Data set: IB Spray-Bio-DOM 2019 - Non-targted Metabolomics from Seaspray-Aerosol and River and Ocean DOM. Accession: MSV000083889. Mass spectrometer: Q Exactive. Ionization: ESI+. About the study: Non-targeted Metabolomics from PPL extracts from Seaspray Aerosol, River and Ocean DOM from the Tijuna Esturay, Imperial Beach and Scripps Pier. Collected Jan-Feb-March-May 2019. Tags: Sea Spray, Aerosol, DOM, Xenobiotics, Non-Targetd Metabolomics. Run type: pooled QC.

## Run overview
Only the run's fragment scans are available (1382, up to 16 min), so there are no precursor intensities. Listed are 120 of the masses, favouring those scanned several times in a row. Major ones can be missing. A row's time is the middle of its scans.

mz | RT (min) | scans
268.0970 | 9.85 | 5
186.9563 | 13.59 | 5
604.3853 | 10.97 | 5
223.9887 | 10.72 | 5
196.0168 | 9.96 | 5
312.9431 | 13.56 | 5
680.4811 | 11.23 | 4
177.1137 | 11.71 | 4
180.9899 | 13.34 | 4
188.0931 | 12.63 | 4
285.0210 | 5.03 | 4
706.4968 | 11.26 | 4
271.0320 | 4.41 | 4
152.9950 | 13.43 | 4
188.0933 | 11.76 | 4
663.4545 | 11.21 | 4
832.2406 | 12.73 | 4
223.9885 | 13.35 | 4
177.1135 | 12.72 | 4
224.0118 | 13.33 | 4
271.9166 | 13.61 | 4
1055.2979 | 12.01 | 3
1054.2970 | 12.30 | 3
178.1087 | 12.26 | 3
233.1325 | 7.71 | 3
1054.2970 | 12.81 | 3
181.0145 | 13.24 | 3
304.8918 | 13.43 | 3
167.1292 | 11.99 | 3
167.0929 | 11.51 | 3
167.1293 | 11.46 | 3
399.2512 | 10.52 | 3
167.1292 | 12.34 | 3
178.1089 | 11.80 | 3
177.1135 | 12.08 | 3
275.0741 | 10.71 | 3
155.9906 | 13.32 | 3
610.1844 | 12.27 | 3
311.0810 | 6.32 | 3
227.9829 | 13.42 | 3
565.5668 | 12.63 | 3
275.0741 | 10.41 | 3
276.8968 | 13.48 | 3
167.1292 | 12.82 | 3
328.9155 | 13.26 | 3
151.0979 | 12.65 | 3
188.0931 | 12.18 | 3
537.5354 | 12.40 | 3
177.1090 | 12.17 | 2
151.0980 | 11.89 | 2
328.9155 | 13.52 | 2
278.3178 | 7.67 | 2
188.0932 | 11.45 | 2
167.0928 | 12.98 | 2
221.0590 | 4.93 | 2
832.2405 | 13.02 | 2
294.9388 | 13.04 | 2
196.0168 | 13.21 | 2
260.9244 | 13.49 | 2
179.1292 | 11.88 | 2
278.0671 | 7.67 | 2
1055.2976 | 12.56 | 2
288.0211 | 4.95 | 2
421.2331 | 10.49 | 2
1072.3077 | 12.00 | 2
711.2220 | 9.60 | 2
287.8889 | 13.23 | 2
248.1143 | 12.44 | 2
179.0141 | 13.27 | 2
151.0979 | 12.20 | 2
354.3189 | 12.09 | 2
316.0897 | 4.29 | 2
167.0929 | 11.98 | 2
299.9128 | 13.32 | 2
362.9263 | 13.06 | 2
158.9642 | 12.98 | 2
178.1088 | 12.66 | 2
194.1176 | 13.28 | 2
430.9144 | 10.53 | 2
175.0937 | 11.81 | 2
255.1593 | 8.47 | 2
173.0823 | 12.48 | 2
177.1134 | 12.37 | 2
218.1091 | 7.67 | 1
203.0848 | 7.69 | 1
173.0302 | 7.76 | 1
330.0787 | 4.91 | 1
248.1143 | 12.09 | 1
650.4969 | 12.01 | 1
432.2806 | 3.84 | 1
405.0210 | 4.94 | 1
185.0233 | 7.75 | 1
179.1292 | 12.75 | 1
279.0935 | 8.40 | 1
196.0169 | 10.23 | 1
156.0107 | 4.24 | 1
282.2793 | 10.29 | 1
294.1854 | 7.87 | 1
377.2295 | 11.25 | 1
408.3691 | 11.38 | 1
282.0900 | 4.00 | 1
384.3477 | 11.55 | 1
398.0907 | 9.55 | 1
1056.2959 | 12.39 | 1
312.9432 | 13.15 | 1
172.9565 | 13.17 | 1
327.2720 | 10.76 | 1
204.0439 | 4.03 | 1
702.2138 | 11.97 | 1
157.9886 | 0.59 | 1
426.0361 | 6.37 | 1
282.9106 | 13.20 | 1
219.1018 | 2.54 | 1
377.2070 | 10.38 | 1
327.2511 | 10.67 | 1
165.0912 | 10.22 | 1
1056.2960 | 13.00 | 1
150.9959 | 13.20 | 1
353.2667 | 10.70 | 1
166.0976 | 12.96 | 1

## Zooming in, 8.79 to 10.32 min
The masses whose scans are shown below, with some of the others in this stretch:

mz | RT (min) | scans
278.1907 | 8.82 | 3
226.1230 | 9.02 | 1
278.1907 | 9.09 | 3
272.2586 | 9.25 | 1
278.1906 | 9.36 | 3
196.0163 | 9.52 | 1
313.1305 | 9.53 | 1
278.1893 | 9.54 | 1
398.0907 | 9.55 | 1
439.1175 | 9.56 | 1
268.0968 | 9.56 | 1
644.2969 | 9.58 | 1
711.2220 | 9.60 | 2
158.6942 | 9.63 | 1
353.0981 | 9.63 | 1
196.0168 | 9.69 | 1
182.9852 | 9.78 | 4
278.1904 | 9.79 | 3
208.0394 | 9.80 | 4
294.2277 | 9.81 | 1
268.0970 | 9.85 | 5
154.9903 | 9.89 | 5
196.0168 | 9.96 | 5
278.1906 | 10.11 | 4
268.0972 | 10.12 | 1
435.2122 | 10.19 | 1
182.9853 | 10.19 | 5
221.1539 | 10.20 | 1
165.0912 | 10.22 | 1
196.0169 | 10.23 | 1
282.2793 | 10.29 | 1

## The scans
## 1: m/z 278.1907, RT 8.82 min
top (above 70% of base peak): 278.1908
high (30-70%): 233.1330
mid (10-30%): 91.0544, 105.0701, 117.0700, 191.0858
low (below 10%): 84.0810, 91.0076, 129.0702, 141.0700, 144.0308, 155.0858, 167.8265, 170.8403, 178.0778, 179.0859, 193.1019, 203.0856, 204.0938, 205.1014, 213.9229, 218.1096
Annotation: Putatively Amitriptyline (C20H23N, [M+H]+): CN(C)CCC=C1c2ccccc2CCc2ccccc21.
Annotated peaks: 278.1908 C20H24N+ precursor; 233.1330 C18H17+; 218.1096 C17H14+•; 205.1014 C16H13+ (piece *C=C1c2ccccc2CCc2ccccc21); 193.1019 C15H13+; 191.0858 C15H11+; 179.0859 C14H11+; 155.0858 C12H11+; 141.0700 C11H9+; 129.0702 C10H9+; 117.0700 C9H9+; 105.0701 C8H9+; 91.0544 C7H7+ benzyl/tropylium; 84.0810 C5H10N+

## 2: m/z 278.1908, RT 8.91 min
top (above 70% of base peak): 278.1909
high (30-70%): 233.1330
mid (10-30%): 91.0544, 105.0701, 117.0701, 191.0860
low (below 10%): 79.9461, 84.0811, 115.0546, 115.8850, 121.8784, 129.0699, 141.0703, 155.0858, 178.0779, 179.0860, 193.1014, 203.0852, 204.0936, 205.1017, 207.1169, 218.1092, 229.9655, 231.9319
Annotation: Level 2: Amitriptyline | C20H23N | [M+H]+ | CN(C)CCC=C1c2ccccc2CCc2ccccc21.
Annotated peaks: 278.1909 C20H24N+ precursor; 233.1330 C18H17+; 218.1092 C17H14+•; 207.1169 C16H15+ (piece *C=C1c2ccccc2CCc2ccccc21); 205.1017 C16H13+ (piece *C=C1c2ccccc2CCc2ccccc21); 193.1014 C15H13+; 191.0860 C15H11+; 179.0860 C14H11+; 155.0858 C12H11+; 141.0703 C11H9+; 129.0699 C10H9+; 117.0701 C9H9+; 115.0546 C9H7+; 105.0701 C8H9+; 91.0544 C7H7+ benzyl/tropylium; 84.0811 C5H10N+

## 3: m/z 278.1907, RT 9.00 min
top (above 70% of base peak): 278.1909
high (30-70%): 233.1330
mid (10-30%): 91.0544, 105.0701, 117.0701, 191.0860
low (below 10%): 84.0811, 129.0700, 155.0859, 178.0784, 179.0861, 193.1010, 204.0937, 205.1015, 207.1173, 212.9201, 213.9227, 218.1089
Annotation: Putatively Amitriptyline (C20H23N, [M+H]+): CN(C)CCC=C1c2ccccc2CCc2ccccc21.
Annotated peaks: 278.1909 C20H24N+ precursor; 233.1330 C18H17+; 218.1089 C17H14+•; 207.1173 C16H15+ (piece *C=C1c2ccccc2CCc2ccccc21); 205.1015 C16H13+ (piece *C=C1c2ccccc2CCc2ccccc21); 193.1010 C15H13+; 191.0860 C15H11+; 179.0861 C14H11+; 155.0859 C12H11+; 129.0700 C10H9+; 117.0701 C9H9+; 105.0701 C8H9+; 91.0544 C7H7+ benzyl/tropylium; 84.0811 C5H10N+

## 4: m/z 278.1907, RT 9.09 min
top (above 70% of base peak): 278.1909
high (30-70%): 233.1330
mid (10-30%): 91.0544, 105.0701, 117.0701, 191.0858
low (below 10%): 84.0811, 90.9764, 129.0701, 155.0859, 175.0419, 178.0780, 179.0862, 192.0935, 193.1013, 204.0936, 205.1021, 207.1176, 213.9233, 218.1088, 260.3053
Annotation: Level 2: Amitriptyline | C20H23N | [M+H]+ | CN(C)CCC=C1c2ccccc2CCc2ccccc21.
Annotated peaks: 278.1909 C20H24N+ precursor; 233.1330 C18H17+; 218.1088 C17H14+•; 207.1176 C16H15+ (piece *C=C1c2ccccc2CCc2ccccc21); 205.1021 C16H13+ (piece *C=C1c2ccccc2CCc2ccccc21); 193.1013 C15H13+; 191.0858 C15H11+; 179.0862 C14H11+; 155.0859 C12H11+; 129.0701 C10H9+; 117.0701 C9H9+; 105.0701 C8H9+; 91.0544 C7H7+ benzyl/tropylium; 84.0811 C5H10N+

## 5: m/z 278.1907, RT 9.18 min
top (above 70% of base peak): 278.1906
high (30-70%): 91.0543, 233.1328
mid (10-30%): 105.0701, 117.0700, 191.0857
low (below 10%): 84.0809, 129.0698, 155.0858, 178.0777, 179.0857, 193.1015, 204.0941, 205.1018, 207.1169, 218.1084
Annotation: Neutral formula C20H23N ([M+H]+); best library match Amitriptyline, SMILES CN(C)CCC=C1c2ccccc2CCc2ccccc21.
Annotated peaks: 278.1906 C20H24N+ precursor; 233.1328 C18H17+; 218.1084 C17H14+•; 205.1018 C16H13+ (piece *C=C1c2ccccc2CCc2ccccc21); 193.1015 C15H13+; 191.0857 C15H11+; 179.0857 C14H11+; 155.0858 C12H11+; 129.0698 C10H9+; 117.0700 C9H9+; 105.0701 C8H9+; 91.0543 C7H7+ benzyl/tropylium; 84.0809 C5H10N+

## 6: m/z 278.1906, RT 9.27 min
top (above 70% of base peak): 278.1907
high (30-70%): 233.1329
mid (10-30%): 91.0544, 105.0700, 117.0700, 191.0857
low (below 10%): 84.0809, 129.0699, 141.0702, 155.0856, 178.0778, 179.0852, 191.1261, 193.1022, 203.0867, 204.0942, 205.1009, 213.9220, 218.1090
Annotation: [M+H]+, C20H23N, CN(C)CCC=C1c2ccccc2CCc2ccccc21, Amitriptyline [level 2].
Annotated peaks: 278.1907 C20H24N+ precursor; 233.1329 C18H17+; 218.1090 C17H14+•; 205.1009 C16H13+ (piece *C=C1c2ccccc2CCc2ccccc21); 193.1022 C15H13+; 191.0857 C15H11+; 179.0852 C14H11+; 155.0856 C12H11+; 141.0702 C11H9+; 129.0699 C10H9+; 117.0700 C9H9+; 105.0700 C8H9+; 91.0544 C7H7+ benzyl/tropylium; 84.0809 C5H10N+

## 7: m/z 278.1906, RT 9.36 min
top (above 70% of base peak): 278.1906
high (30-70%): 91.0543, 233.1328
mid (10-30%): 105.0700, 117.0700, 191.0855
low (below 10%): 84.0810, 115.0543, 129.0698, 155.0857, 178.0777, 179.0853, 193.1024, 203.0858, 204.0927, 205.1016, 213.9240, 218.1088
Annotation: Amitriptyline, C20H23N, [M+H]+, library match (level 2). SMILES CN(C)CCC=C1c2ccccc2CCc2ccccc21.
Annotated peaks: 278.1906 C20H24N+ precursor; 233.1328 C18H17+; 218.1088 C17H14+•; 205.1016 C16H13+ (piece *C=C1c2ccccc2CCc2ccccc21); 193.1024 C15H13+; 191.0855 C15H11+; 179.0853 C14H11+; 155.0857 C12H11+; 129.0698 C10H9+; 117.0700 C9H9+; 115.0543 C9H7+; 105.0700 C8H9+; 91.0543 C7H7+ benzyl/tropylium; 84.0810 C5H10N+

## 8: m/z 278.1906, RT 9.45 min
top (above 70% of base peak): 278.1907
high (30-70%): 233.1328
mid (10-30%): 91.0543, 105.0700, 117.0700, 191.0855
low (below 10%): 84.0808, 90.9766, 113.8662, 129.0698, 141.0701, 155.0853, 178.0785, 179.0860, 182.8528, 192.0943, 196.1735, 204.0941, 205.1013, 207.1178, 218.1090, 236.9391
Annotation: Neutral formula C20H23N ([M+H]+); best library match Amitriptyline, SMILES CN(C)CCC=C1c2ccccc2CCc2ccccc21.
Annotated peaks: 278.1907 C20H24N+ precursor; 233.1328 C18H17+; 218.1090 C17H14+•; 207.1178 C16H15+ (piece *C=C1c2ccccc2CCc2ccccc21); 205.1013 C16H13+ (piece *C=C1c2ccccc2CCc2ccccc21); 191.0855 C15H11+; 179.0860 C14H11+; 155.0853 C12H11+; 141.0701 C11H9+; 129.0698 C10H9+; 117.0700 C9H9+; 105.0700 C8H9+; 91.0543 C7H7+ benzyl/tropylium; 84.0808 C5H10N+

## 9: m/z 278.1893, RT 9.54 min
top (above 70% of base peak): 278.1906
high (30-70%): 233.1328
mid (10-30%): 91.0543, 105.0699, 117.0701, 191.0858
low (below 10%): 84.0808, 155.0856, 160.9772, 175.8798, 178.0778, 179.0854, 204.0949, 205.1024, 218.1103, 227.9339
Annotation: Composition C20H24N+; not identified further. Confidence 1.00.
Annotated peaks: 278.1906 C20H24N+ precursor; 233.1328 C18H17+; 205.1024 C16H13+; 191.0858 C15H11+; 179.0854 C14H11+; 178.0778 C14H10+•; 155.0856 C12H11+; 117.0701 C9H9+; 105.0699 C8H9+; 91.0543 C7H7+; 84.0808 C5H10N+

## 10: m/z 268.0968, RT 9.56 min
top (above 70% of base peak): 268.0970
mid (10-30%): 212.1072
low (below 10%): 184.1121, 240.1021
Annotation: Composition C16H14NO3+; not identified further. Confidence 1.00. Likely class: Coumarins and derivatives.
Annotated peaks: 268.0970 C16H14NO3+ precursor; 240.1021 C15H14NO2+; 212.1072 C14H14NO+; 184.1121 C13H14N+

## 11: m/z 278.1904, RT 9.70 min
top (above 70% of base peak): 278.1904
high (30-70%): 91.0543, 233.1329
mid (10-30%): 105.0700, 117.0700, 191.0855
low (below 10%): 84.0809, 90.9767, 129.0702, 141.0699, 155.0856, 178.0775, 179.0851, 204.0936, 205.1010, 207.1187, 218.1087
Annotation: [M+H]+, C20H23N, CN(C)CCC=C1c2ccccc2CCc2ccccc21, Amitriptyline [level 2].
Annotated peaks: 278.1904 C20H24N+ precursor; 233.1329 C18H17+; 218.1087 C17H14+•; 205.1010 C16H13+ (piece *C=C1c2ccccc2CCc2ccccc21); 191.0855 C15H11+; 179.0851 C14H11+; 178.0775 C14H10+•; 155.0856 C12H11+; 141.0699 C11H9+; 129.0702 C10H9+; 117.0700 C9H9+; 105.0700 C8H9+; 91.0543 C7H7+ benzyl/tropylium; 84.0809 C5H10N+

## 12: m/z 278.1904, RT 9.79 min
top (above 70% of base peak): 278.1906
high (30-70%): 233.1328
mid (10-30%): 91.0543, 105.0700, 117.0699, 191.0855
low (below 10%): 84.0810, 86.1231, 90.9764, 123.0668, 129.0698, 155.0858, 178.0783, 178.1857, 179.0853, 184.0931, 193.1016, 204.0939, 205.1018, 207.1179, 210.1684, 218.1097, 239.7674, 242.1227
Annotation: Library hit: Amitriptyline; C20H23N; [M+H]+; CN(C)CCC=C1c2ccccc2CCc2ccccc21.
Annotated peaks: 278.1906 C20H24N+ precursor; 233.1328 C18H17+; 218.1097 C17H14+•; 207.1179 C16H15+ (piece *C=C1c2ccccc2CCc2ccccc21); 205.1018 C16H13+ (piece *C=C1c2ccccc2CCc2ccccc21); 193.1016 C15H13+; 191.0855 C15H11+; 179.0853 C14H11+; 155.0858 C12H11+; 129.0698 C10H9+; 117.0699 C9H9+; 105.0700 C8H9+; 91.0543 C7H7+ benzyl/tropylium; 84.0810 C5H10N+

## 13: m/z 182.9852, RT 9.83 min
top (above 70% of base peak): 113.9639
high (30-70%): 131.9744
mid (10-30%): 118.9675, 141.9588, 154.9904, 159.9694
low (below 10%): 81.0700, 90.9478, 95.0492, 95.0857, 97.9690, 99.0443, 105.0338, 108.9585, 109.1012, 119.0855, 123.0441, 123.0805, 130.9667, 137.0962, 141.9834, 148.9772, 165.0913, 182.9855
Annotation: Likely inorganic or metal-containing ion. This scan alone may not settle the call. Confidence 0.78.

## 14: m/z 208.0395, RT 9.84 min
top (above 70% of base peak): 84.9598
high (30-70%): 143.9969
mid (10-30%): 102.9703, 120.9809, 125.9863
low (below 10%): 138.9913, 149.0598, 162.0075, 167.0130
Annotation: Probably not a sample metabolite as such: calcium adduct ion, CaC7H10N3O2+. Confidence 0.80.

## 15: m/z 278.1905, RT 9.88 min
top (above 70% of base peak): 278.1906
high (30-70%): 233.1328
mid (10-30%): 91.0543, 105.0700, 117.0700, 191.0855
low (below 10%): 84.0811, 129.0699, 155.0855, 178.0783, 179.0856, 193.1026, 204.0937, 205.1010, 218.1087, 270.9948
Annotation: Neutral formula C20H23N ([M+H]+); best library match Amitriptyline, SMILES CN(C)CCC=C1c2ccccc2CCc2ccccc21.
Annotated peaks: 278.1906 C20H24N+ precursor; 233.1328 C18H17+; 218.1087 C17H14+•; 205.1010 C16H13+ (piece *C=C1c2ccccc2CCc2ccccc21); 191.0855 C15H11+; 179.0856 C14H11+; 155.0855 C12H11+; 129.0699 C10H9+; 117.0700 C9H9+; 105.0700 C8H9+; 91.0543 C7H7+ benzyl/tropylium; 84.0811 C5H10N+

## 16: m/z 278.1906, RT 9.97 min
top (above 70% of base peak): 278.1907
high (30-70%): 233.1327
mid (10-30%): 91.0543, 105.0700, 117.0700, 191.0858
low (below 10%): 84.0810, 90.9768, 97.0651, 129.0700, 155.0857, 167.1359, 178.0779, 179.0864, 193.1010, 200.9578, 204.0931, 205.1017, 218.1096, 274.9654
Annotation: [M+H]+ of Amitriptyline (C20H23N); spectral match. CN(C)CCC=C1c2ccccc2CCc2ccccc21.
Annotated peaks: 278.1907 C20H24N+ precursor; 233.1327 C18H17+; 218.1096 C17H14+•; 205.1017 C16H13+ (piece *C=C1c2ccccc2CCc2ccccc21); 193.1010 C15H13+; 191.0858 C15H11+; 179.0864 C14H11+; 155.0857 C12H11+; 129.0700 C10H9+; 117.0700 C9H9+; 105.0700 C8H9+; 91.0543 C7H7+ benzyl/tropylium; 84.0810 C5H10N+

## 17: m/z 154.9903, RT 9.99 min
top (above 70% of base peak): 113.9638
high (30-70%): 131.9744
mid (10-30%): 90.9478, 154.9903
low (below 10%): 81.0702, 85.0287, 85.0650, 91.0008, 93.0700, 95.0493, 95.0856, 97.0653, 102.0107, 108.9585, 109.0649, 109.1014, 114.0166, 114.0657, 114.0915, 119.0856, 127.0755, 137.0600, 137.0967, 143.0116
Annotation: Probably not a sample metabolite as such: iron adduct ion, FeC4H7N2O+. Confidence 0.92.

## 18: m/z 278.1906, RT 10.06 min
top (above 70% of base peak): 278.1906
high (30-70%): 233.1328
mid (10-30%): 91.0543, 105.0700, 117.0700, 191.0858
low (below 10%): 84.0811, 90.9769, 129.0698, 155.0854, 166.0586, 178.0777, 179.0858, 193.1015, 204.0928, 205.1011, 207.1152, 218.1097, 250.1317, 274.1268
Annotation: Putatively Amitriptyline (C20H23N, [M+H]+): CN(C)CCC=C1c2ccccc2CCc2ccccc21.
Annotated peaks: 278.1906 C20H24N+ precursor; 233.1328 C18H17+; 218.1097 C17H14+•; 205.1011 C16H13+ (piece *C=C1c2ccccc2CCc2ccccc21); 193.1015 C15H13+; 191.0858 C15H11+; 179.0858 C14H11+; 155.0854 C12H11+; 129.0698 C10H9+; 117.0700 C9H9+; 105.0700 C8H9+; 91.0543 C7H7+ benzyl/tropylium; 84.0811 C5H10N+

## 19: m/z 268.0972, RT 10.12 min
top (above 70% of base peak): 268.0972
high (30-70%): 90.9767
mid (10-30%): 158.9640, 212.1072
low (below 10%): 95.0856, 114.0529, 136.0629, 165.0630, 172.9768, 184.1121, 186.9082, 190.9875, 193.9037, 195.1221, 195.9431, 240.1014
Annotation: Composition C16H14NO3+; not identified further. This scan alone may not settle the call.

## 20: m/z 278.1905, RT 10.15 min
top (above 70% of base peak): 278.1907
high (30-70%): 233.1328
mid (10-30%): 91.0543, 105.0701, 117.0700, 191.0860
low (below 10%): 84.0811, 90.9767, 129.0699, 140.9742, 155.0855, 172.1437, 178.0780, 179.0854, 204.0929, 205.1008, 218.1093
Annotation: Level 2: Amitriptyline | C20H23N | [M+H]+ | CN(C)CCC=C1c2ccccc2CCc2ccccc21.
Annotated peaks: 278.1907 C20H24N+ precursor; 233.1328 C18H17+; 218.1093 C17H14+•; 205.1008 C16H13+ (piece *C=C1c2ccccc2CCc2ccccc21); 191.0860 C15H11+; 179.0854 C14H11+; 155.0855 C12H11+; 129.0699 C10H9+; 117.0700 C9H9+; 105.0701 C8H9+; 91.0543 C7H7+ benzyl/tropylium; 84.0811 C5H10N+

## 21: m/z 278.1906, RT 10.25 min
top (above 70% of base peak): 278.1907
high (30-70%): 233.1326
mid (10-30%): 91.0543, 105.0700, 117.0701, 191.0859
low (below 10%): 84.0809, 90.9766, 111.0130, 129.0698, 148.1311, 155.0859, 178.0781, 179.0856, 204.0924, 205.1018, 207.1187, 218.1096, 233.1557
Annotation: Neutral formula C20H23N ([M+H]+); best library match Amitriptyline, SMILES CN(C)CCC=C1c2ccccc2CCc2ccccc21.
Annotated peaks: 278.1907 C20H24N+ precursor; 233.1326 C18H17+; 218.1096 C17H14+•; 205.1018 C16H13+ (piece *C=C1c2ccccc2CCc2ccccc21); 191.0859 C15H11+; 179.0856 C14H11+; 155.0859 C12H11+; 129.0698 C10H9+; 117.0701 C9H9+; 105.0700 C8H9+; 91.0543 C7H7+ benzyl/tropylium; 84.0809 C5H10N+

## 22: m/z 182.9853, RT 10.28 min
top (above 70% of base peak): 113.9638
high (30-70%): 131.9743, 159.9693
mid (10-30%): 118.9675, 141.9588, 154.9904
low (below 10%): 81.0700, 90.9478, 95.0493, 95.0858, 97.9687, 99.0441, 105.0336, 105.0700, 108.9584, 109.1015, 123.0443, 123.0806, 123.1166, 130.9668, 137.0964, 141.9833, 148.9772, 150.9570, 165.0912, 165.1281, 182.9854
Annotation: Likely inorganic or metal-containing ion. This scan alone may not settle the call. Confidence 0.78.

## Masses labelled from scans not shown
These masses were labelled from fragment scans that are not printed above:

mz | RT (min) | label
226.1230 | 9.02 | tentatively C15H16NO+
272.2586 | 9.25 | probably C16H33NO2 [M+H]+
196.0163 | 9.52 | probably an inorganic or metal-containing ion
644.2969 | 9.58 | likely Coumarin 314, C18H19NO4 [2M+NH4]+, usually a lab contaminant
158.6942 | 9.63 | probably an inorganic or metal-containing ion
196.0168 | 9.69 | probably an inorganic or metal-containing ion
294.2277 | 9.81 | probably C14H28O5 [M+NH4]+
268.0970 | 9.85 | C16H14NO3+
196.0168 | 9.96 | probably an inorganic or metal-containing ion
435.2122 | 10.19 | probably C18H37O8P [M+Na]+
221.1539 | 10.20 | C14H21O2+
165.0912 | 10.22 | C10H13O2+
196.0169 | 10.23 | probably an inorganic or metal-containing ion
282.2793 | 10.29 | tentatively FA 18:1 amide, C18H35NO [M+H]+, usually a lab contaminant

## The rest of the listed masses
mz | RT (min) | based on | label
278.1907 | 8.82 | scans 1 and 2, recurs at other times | putatively Amitriptyline, C20H23N [M+H]+ (perhaps background, or a peak's tail)
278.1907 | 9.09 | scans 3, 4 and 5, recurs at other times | putatively Amitriptyline, C20H23N [M+H]+ (perhaps background, or a peak's tail)
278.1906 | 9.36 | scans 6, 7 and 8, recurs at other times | putatively Amitriptyline, C20H23N [M+H]+ (perhaps background, or a peak's tail)
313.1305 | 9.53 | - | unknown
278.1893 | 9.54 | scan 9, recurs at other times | C20H24N+ (perhaps background, or a peak's tail)
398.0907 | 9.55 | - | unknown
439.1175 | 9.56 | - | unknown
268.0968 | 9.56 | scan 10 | C16H14NO3+
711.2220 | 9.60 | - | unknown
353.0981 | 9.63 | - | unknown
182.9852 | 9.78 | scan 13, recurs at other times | probably an inorganic or metal-containing ion (perhaps background, or a peak's tail)
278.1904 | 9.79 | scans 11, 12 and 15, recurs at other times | putatively Amitriptyline, C20H23N [M+H]+ (perhaps background, or a peak's tail)
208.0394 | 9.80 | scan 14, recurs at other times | probably a calcium adduct ion (perhaps background, or a peak's tail)
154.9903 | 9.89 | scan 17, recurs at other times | probably an iron adduct ion (perhaps background, or a peak's tail)
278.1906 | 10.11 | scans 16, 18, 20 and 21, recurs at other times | putatively Amitriptyline, C20H23N [M+H]+ (perhaps background, or a peak's tail)
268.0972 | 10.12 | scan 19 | probably C16H14NO3+
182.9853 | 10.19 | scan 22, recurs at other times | probably an inorganic or metal-containing ion (perhaps background, or a peak's tail)